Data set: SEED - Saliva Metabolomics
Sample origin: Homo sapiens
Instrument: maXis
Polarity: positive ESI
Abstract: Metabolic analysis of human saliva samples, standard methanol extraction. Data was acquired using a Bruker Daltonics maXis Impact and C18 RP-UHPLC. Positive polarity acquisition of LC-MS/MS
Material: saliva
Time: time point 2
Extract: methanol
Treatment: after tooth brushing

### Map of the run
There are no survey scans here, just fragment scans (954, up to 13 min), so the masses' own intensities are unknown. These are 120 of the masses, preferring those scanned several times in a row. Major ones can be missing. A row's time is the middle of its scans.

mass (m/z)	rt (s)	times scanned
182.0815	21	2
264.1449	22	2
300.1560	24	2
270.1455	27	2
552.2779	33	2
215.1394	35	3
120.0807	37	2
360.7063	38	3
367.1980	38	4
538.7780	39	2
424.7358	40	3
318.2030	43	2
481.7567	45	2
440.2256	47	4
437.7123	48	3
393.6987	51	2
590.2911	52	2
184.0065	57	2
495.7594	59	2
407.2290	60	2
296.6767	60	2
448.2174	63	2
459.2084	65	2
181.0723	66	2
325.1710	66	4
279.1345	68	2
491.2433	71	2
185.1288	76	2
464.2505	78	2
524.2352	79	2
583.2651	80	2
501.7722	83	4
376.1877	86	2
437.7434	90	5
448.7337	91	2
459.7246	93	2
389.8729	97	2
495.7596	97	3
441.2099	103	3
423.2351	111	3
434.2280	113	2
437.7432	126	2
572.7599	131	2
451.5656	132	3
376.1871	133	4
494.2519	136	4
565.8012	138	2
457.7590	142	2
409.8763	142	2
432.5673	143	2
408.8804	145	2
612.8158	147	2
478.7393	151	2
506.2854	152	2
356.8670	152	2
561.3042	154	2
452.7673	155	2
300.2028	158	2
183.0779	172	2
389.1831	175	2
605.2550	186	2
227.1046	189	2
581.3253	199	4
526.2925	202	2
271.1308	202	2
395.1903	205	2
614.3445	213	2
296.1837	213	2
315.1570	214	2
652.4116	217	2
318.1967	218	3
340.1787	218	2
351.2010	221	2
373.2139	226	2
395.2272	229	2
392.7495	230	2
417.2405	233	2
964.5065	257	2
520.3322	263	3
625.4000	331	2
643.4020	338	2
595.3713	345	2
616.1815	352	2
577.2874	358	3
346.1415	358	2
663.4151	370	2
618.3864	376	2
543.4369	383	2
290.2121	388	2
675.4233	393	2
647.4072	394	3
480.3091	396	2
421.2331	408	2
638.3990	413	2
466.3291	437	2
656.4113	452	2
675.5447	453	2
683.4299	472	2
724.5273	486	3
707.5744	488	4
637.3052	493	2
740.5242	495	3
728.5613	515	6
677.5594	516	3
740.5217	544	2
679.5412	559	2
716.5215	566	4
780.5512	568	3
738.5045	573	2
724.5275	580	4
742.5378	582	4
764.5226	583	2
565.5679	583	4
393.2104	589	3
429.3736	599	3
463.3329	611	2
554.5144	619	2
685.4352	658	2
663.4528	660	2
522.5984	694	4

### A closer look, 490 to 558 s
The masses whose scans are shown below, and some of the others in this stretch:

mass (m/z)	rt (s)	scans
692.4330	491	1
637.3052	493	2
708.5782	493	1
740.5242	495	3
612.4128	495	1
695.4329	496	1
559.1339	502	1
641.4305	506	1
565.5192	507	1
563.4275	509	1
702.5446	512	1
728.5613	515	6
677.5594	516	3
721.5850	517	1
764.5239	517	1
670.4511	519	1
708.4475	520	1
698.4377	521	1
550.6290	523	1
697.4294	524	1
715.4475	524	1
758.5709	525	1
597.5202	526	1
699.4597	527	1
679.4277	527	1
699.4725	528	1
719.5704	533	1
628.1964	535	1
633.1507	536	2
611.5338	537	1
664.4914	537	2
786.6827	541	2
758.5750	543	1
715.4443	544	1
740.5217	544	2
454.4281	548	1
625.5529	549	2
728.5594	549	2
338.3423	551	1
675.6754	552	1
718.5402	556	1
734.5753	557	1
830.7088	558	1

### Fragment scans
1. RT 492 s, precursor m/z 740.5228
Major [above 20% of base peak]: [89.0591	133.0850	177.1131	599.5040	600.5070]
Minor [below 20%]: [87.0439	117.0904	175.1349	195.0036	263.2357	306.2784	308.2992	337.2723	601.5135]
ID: The ion is C41H75NO8P+. (p = 0.99). Class: Glycerophospholipids.
Peak assignments: 599.5040: C39H67O4+ | 337.2723: C21H37O3+ | 306.2784: C20H36NO+ | 263.2357: C18H31O+ | 175.1349: C12H17N+• | 117.0904: C6H13O2+ | 87.0439: C4H7O2+

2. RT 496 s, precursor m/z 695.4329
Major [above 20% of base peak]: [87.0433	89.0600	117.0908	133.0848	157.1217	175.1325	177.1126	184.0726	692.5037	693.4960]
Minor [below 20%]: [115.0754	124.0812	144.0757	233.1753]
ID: Low-mass fragments fit 115.0754 C6H11O2+, 89.0600 C4H9O2+, 87.0433 C4H7O2+. Often a marker: 89.0600 (polyethylene glycol unit); isomers are possible.

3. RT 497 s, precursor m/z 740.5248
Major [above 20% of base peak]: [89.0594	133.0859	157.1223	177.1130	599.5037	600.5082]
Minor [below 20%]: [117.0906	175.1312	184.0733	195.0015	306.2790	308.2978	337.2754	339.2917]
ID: Best ion formula, uncertain: C41H75NO8P+. (p = 0.88).
Peak assignments: 599.5037: C39H67O4+ | 339.2917: C24H37N+• | 337.2754: C21H37O3+ | 306.2790: C20H36NO+ | 184.0733: C5H15NO4P+ | 157.1223: C9H17O2+ | 117.0906: C6H13O2+

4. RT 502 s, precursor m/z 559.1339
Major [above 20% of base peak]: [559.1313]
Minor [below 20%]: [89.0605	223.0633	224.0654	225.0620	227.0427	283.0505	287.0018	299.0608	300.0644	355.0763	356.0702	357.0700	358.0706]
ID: Likely siloxane background ion. A better scan would help confirm this. (p = 0.93)

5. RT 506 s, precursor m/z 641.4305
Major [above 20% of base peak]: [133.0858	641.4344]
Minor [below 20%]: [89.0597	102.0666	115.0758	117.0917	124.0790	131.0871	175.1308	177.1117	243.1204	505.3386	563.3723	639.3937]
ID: Low-mass fragments fit 117.0917 C6H13O2+, 115.0758 C6H11O2+, 89.0597 C4H9O2+. Often a marker: 89.0597 (polyethylene glycol unit); isomers are possible.

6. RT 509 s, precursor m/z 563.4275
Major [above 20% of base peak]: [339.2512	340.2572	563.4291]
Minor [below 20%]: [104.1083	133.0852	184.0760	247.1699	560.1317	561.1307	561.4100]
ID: Best ion formula, uncertain: C32H60NaO6+. (p = 0.59).
Peak assignments: 563.4291: precursor | 339.2512: C18H36NaO4+ | 247.1699: C16H23O2+

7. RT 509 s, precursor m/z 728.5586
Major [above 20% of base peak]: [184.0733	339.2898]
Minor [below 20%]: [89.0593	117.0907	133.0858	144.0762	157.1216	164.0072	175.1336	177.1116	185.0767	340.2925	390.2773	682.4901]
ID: Best ion formula, uncertain: C41H79NO7P+. (p = 0.77). Class: Glycerophospholipids.
Peak assignments: 339.2898: C21H39O3+ | 184.0733: C5H15NO4P+ | 175.1336: C9H19O3+ | 157.1216: C9H17O2+ | 117.0907: C6H13O2+

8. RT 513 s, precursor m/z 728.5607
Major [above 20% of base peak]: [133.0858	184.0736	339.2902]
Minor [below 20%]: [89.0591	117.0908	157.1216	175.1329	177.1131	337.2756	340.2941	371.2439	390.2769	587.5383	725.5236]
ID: Best ion formula, uncertain: C41H79NO7P+. (p = 0.89).
Peak assignments: 587.5383: C39H71O3+ | 390.2769: C20H41NO4P+ | 339.2902: C21H39O3+ | 184.0736: C5H15NO4P+ | 175.1329: C9H19O3+ | 157.1216: C9H17O2+ | 117.0908: C6H13O2+

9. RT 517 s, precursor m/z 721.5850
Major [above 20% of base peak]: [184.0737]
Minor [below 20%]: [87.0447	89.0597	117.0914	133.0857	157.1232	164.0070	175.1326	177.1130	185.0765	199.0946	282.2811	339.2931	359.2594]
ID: C39H82N2O7P+; most likely C39H78NO7P as [M+NH4]+. No structure assigned. (p = 0.73).
Peak assignments: 184.0737: C5H15NO4P+ | 175.1326: C9H19O3+ | 157.1232: C9H17O2+ | 117.0914: C6H13O2+

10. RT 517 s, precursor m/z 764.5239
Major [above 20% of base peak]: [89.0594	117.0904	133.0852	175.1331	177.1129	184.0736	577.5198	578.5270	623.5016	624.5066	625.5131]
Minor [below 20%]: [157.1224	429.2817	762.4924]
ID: The ion is C43H75NO8P+. (p = 0.92). Class: Glycerophospholipids.
Peak assignments: 577.5198: C37H69O4+ | 184.0736: C5H15NO4P+ | 175.1331: C9H19O3+ | 157.1224: C9H17O2+ | 117.0904: C6H13O2+

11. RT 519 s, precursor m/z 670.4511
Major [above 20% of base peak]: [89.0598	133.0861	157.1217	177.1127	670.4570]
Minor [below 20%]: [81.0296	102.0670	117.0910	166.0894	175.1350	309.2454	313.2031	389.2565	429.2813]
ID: Low-mass fragments fit 117.0910 C6H13O2+, 89.0598 C4H9O2+. Often a marker: 89.0598 (polyethylene glycol unit); isomers are possible.

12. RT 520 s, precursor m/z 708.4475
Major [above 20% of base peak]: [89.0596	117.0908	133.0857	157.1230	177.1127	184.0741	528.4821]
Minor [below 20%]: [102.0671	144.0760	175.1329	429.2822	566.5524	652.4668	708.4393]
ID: Low-mass fragments fit 157.1230 C9H17O2+, 144.0760 C5H10N3O2+, 89.0596 C4H9O2+. Often a marker: 89.0596 (polyethylene glycol unit); isomers are possible.

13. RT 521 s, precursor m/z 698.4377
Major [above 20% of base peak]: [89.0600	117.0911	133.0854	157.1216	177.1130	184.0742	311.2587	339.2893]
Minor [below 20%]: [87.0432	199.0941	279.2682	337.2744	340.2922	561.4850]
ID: Low-mass fragments fit 117.0911 C6H13O2+, 89.0600 C4H9O2+. Often a marker: 89.0600 (polyethylene glycol unit); isomers are possible.

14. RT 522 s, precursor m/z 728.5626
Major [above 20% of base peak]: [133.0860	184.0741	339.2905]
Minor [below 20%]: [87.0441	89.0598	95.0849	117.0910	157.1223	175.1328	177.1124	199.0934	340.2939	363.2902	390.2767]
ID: Best ion formula, uncertain: C41H79NO7P+. A better scan would help confirm this. (p = 0.89).
Peak assignments: 390.2767: C20H41NO4P+ | 363.2902: C23H39O3+ | 339.2905: C21H39O3+ | 184.0741: C5H15NO4P+ | 175.1328: C9H19O3+ | 157.1223: C9H17O2+ | 117.0910: C6H13O2+ | 95.0849: C7H11+ | 87.0441: C4H7O2+

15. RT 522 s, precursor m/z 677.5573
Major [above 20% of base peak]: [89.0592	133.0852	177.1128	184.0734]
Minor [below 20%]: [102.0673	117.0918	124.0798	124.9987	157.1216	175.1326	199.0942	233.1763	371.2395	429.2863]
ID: Level 3: SM 32:0;O2 | C37H77N2O6P | [M+H]+.
Peak assignments: 184.0734: C5H15NO4P+ | 175.1326: C9H19O3+ | 157.1216: C9H17O2+ | 124.9987: C4HN2O3+ | 117.0918: C6H13O2+

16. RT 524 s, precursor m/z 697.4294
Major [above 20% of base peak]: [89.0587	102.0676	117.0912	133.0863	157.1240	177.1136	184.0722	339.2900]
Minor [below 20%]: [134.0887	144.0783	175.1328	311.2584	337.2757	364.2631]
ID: Low-mass fragments fit 117.0912 C6H13O2+.

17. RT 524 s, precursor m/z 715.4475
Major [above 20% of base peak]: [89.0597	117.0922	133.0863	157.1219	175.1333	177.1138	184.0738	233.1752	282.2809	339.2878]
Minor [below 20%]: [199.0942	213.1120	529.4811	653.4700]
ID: Low-mass fragments fit 89.0597 C4H9O2+. Often a marker: 89.0597 (polyethylene glycol unit); isomers are possible.

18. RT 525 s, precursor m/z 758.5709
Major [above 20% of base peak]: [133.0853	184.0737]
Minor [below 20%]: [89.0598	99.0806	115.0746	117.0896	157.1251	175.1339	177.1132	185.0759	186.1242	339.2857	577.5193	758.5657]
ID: [M+H]+ of PC 34:2, C42H80NO8P. (p = 1.00).
Peak assignments: 758.5657: precursor | 577.5193: C37H69O4+ | 184.0737: C5H15NO4P+ | 115.0746: C6H11O2+ | 99.0806: C6H11O+

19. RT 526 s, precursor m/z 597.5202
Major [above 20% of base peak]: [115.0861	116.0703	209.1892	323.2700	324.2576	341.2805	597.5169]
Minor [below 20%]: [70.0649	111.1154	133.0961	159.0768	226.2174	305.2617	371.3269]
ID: C35H69N2O5+; most likely C35H68N2O5 as [M+H]+. No structure assigned. (p = 0.98).
Peak assignments: 597.5169: precursor | 371.3269: C21H43N2O3+ | 341.2805: C19H37N2O3+ | 324.2576: C22H32N2+• | 323.2700: C19H35N2O2+ | 226.2174: C14H28NO+ | 209.1892: C14H25O+ | 159.0768: C6H11N2O3+ | 116.0703: C5H10NO2+ | 115.0861: C5H11N2O+ | 70.0649: C4H8N+
Chance of each structure for C35H68N2O5 [M+H]+: CCCCCCCCCCCCCCCC(=O)OC(CCCCCCCCCCC)CC(=O)NC(CCCN)C(=O)O (in silico): 0.19 | CCCCCCCCCCCCCCCC(=O)OC(CCCCCC)CCCCCCC(=O)NC(CCCN)C(=O)O: 0.04 | CCCCCCCCCCCCCCCC(=O)NCCCC(NC(=O)CC(O)CCCCCCCCCCC)C(=O)O (in silico): 0.03 | something else: 0.74

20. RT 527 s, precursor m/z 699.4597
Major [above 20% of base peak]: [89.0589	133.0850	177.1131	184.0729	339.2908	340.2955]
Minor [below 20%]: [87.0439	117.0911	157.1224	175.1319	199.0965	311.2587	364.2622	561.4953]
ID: Low-mass fragments fit 157.1224 C9H17O2+, 117.0911 C6H13O2+, 87.0439 C4H7O2+.

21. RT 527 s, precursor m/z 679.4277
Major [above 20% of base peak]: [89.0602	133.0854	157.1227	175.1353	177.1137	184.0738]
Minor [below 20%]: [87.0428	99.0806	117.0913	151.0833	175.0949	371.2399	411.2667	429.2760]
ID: Low-mass fragments fit 157.1227 C9H17O2+, 117.0913 C6H13O2+, 99.0806 C6H11O+, 89.0602 C4H9O2+. Often a marker: 89.0602 (polyethylene glycol unit); isomers are possible.

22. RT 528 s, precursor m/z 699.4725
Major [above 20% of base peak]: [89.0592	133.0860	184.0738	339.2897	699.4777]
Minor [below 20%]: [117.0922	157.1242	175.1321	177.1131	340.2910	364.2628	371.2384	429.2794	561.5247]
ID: Low-mass fragments fit 89.0592 C4H9O2+. Often a marker: 89.0592 (polyethylene glycol unit); isomers are possible.

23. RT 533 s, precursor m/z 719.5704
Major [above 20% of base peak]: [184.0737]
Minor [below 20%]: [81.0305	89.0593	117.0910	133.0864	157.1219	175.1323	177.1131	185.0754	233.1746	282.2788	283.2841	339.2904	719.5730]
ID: Best ion formula, uncertain: C39H80N2O7P+. (p = 0.76).
Peak assignments: 719.5730: precursor | 339.2904: C21H39O3+ | 282.2788: C18H36NO+ | 184.0737: C5H15NO4P+ | 157.1219: C9H17O2+ | 117.0910: C6H13O2+

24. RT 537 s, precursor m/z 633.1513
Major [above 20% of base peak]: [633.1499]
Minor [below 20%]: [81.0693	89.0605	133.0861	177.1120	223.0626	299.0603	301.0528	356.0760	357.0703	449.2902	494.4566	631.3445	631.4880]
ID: Likely siloxane background ion. A better scan would help confirm this. (p = 0.93)

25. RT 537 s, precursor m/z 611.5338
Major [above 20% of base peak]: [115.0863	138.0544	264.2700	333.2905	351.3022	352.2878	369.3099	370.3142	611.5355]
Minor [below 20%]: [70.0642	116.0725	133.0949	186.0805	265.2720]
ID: Best ion formula, uncertain: C36H71N2O5+. (p = 0.69).
Peak assignments: 611.5355: precursor | 369.3099: C21H41N2O3+ | 351.3022: C21H39N2O2+ | 333.2905: C21H37N2O+ | 264.2700: C18H34N+ | 138.0544: C7H8NO2+ | 115.0863: C5H11N2O+ | 70.0642: C4H8N+
Chance of each structure for C36H70N2O5 [M+H]+: CCCCCCCCCCCCCC(CC(=O)NC(CCCN)C(=O)O)OC(=O)CCCCCCCCCCCC(C)C (in silico): 0.08 | CC(C)CCCCCCCCCCCC(=O)OC(CCCCCCCCCCC(C)C)CC(=O)NC(CCCN)C(=O)O (in silico): 0.06 | something else: 0.86

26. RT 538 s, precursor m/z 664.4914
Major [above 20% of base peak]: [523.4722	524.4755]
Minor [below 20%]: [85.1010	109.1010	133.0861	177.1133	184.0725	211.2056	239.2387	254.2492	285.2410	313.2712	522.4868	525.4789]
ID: Lipid: PE 30:0 (C35H70NO8P, [M+H]+). Sum composition; the individual chains are not resolved.
Peak assignments: 523.4722: C33H63O4+ | 522.4868: C33H64NO3+ | 254.2492: C16H32NO+ | 211.2056: C14H27O+ | 109.1010: C8H13+

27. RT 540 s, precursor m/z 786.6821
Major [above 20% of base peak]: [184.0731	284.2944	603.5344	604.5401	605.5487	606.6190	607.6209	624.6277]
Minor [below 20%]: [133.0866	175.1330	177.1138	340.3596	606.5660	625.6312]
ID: Neutral losses: C6H10O5 to 624.6277, C6H12O6 to 606.6190.

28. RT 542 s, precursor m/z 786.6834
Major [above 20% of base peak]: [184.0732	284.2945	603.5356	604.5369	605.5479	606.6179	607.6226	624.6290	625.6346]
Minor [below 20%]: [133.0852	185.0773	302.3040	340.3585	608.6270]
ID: Neutral losses: C6H10O5 to 624.6290, C6H12O6 to 606.6179.

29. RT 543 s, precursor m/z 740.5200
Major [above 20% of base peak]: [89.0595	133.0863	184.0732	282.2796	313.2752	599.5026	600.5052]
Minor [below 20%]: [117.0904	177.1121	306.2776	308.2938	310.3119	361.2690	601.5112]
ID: Best ion formula, uncertain: C41H75NO8P+. (p = 0.76). Class: Glycerophospholipids.
Peak assignments: 599.5026: C39H67O4+ | 313.2752: C19H37O3+ | 310.3119: C20H40NO+ | 308.2938: C20H38NO+ | 282.2796: C18H36NO+ | 184.0732: C5H15NO4P+ | 117.0904: C6H13O2+

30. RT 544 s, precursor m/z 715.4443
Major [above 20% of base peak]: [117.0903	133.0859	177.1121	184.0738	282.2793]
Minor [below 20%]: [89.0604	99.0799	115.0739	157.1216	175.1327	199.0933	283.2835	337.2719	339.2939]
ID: Low-mass fragments fit 89.0604 C4H9O2+.

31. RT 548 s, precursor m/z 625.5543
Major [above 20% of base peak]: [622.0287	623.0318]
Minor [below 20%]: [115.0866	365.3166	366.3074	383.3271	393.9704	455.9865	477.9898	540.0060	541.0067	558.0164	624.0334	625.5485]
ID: The ion is C37H73N2O5+. Much of the strong signal is not assigned to this ion.

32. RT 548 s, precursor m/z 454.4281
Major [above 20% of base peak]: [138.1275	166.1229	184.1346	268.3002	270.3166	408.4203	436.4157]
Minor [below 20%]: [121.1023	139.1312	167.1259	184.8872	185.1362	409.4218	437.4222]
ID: Tentatively 10-(octadecylamino)-10-oxodecanoic acid, CCCCCCCCCCCCCCCCCCNC(=O)CCCCCCCCC(=O)O or a related isomer (C28H55NO3, [M+H]+). (p = 0.69). Class: Fatty Acyls.
Peak assignments: 436.4157: C28H54NO2+ loss of H2O | 408.4203: C27H54NO+ loss of CH2O2 | 270.3166: C18H40N+ | 268.3002: C18H38N+ | 166.1229: C10H16NO+ | 138.1275: C9H16N+

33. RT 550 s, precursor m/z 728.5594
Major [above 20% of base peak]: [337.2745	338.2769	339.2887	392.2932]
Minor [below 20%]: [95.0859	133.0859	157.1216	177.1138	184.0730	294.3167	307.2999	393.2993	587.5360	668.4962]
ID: The ion is C41H79NO7P+. (p = 1.00). Class: Glycerophospholipids.
Peak assignments: 339.2887: C21H39O3+ | 337.2745: C21H37O3+ | 307.2999: C21H39O+ | 294.3167: C20H40N+ | 184.0730: C5H15NO4P+ | 157.1216: C9H17O2+ | 95.0859: C7H11+

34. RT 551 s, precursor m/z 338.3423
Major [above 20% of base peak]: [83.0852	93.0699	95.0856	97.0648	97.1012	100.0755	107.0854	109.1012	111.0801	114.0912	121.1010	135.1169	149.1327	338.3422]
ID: The ion is C22H44NO+. (p = 1.00). Class: Fatty Acyls.
Peak assignments: 338.3422: precursor | 149.1327: C11H17+ | 135.1169: C10H15+ | 121.1010: C9H13+ | 114.0912: C6H12NO+ | 111.0801: C7H11O+ | 109.1012: C8H13+ | 107.0854: C8H11+ | 100.0755: C5H10NO+ | 97.1012: C7H13+ | 97.0648: C6H9O+ | 95.0856: C7H11+ | 93.0699: C7H9+ | 83.0852: C6H11+

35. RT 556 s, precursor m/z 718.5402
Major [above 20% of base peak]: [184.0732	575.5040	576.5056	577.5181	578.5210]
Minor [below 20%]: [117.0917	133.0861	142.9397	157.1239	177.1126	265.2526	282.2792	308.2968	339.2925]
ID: The ion is C39H77NO8P+. (p = 0.99). Class: Glycerophospholipids.
Peak assignments: 577.5181: C37H69O4+ | 575.5040: C37H67O4+ | 339.2925: C24H37N+• | 282.2792: C18H36NO+ | 265.2526: C18H33O+ | 184.0732: C5H15NO4P+ | 117.0917: C6H13O2+

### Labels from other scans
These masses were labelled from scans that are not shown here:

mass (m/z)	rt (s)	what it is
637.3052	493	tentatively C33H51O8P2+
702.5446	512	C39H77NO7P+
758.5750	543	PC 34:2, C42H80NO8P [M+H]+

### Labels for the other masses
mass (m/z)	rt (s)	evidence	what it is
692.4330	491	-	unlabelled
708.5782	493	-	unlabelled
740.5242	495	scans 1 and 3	C41H75NO8P+
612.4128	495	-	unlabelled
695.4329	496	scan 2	unlabelled
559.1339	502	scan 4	probably a siloxane background ion
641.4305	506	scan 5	unlabelled
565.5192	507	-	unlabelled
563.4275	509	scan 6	tentatively C32H60NaO6+
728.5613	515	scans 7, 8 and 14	tentatively C41H79NO7P+
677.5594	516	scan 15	SM 32:0;O2, C37H77N2O6P [M+H]+
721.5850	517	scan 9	probably C39H78NO7P [M+NH4]+
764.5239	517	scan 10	C43H75NO8P+
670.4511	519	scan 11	unlabelled
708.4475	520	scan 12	unlabelled
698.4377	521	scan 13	unlabelled
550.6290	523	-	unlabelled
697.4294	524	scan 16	unlabelled
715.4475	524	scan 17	unlabelled
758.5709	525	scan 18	PC 34:2, C42H80NO8P [M+H]+
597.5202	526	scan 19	probably C35H68N2O5 [M+H]+
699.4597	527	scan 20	unlabelled
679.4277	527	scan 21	unlabelled
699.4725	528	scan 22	unlabelled
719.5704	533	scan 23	tentatively C39H80N2O7P+
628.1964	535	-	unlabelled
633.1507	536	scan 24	probably a siloxane background ion
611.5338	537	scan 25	tentatively C36H71N2O5+
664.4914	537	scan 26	PE 30:0, C35H70NO8P [M+H]+
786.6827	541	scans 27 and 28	unlabelled
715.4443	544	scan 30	unlabelled
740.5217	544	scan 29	tentatively C41H75NO8P+
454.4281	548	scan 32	tentatively 10-(octadecylamino)-10-oxodecanoic acid or an isomer, C28H55NO3 [M+H]+, usually a lab contaminant
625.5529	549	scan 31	probably C37H73N2O5+ (the spectrum may be mixed)
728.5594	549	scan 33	C41H79NO7P+
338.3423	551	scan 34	C22H44NO+
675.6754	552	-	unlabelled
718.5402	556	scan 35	C39H77NO8P+
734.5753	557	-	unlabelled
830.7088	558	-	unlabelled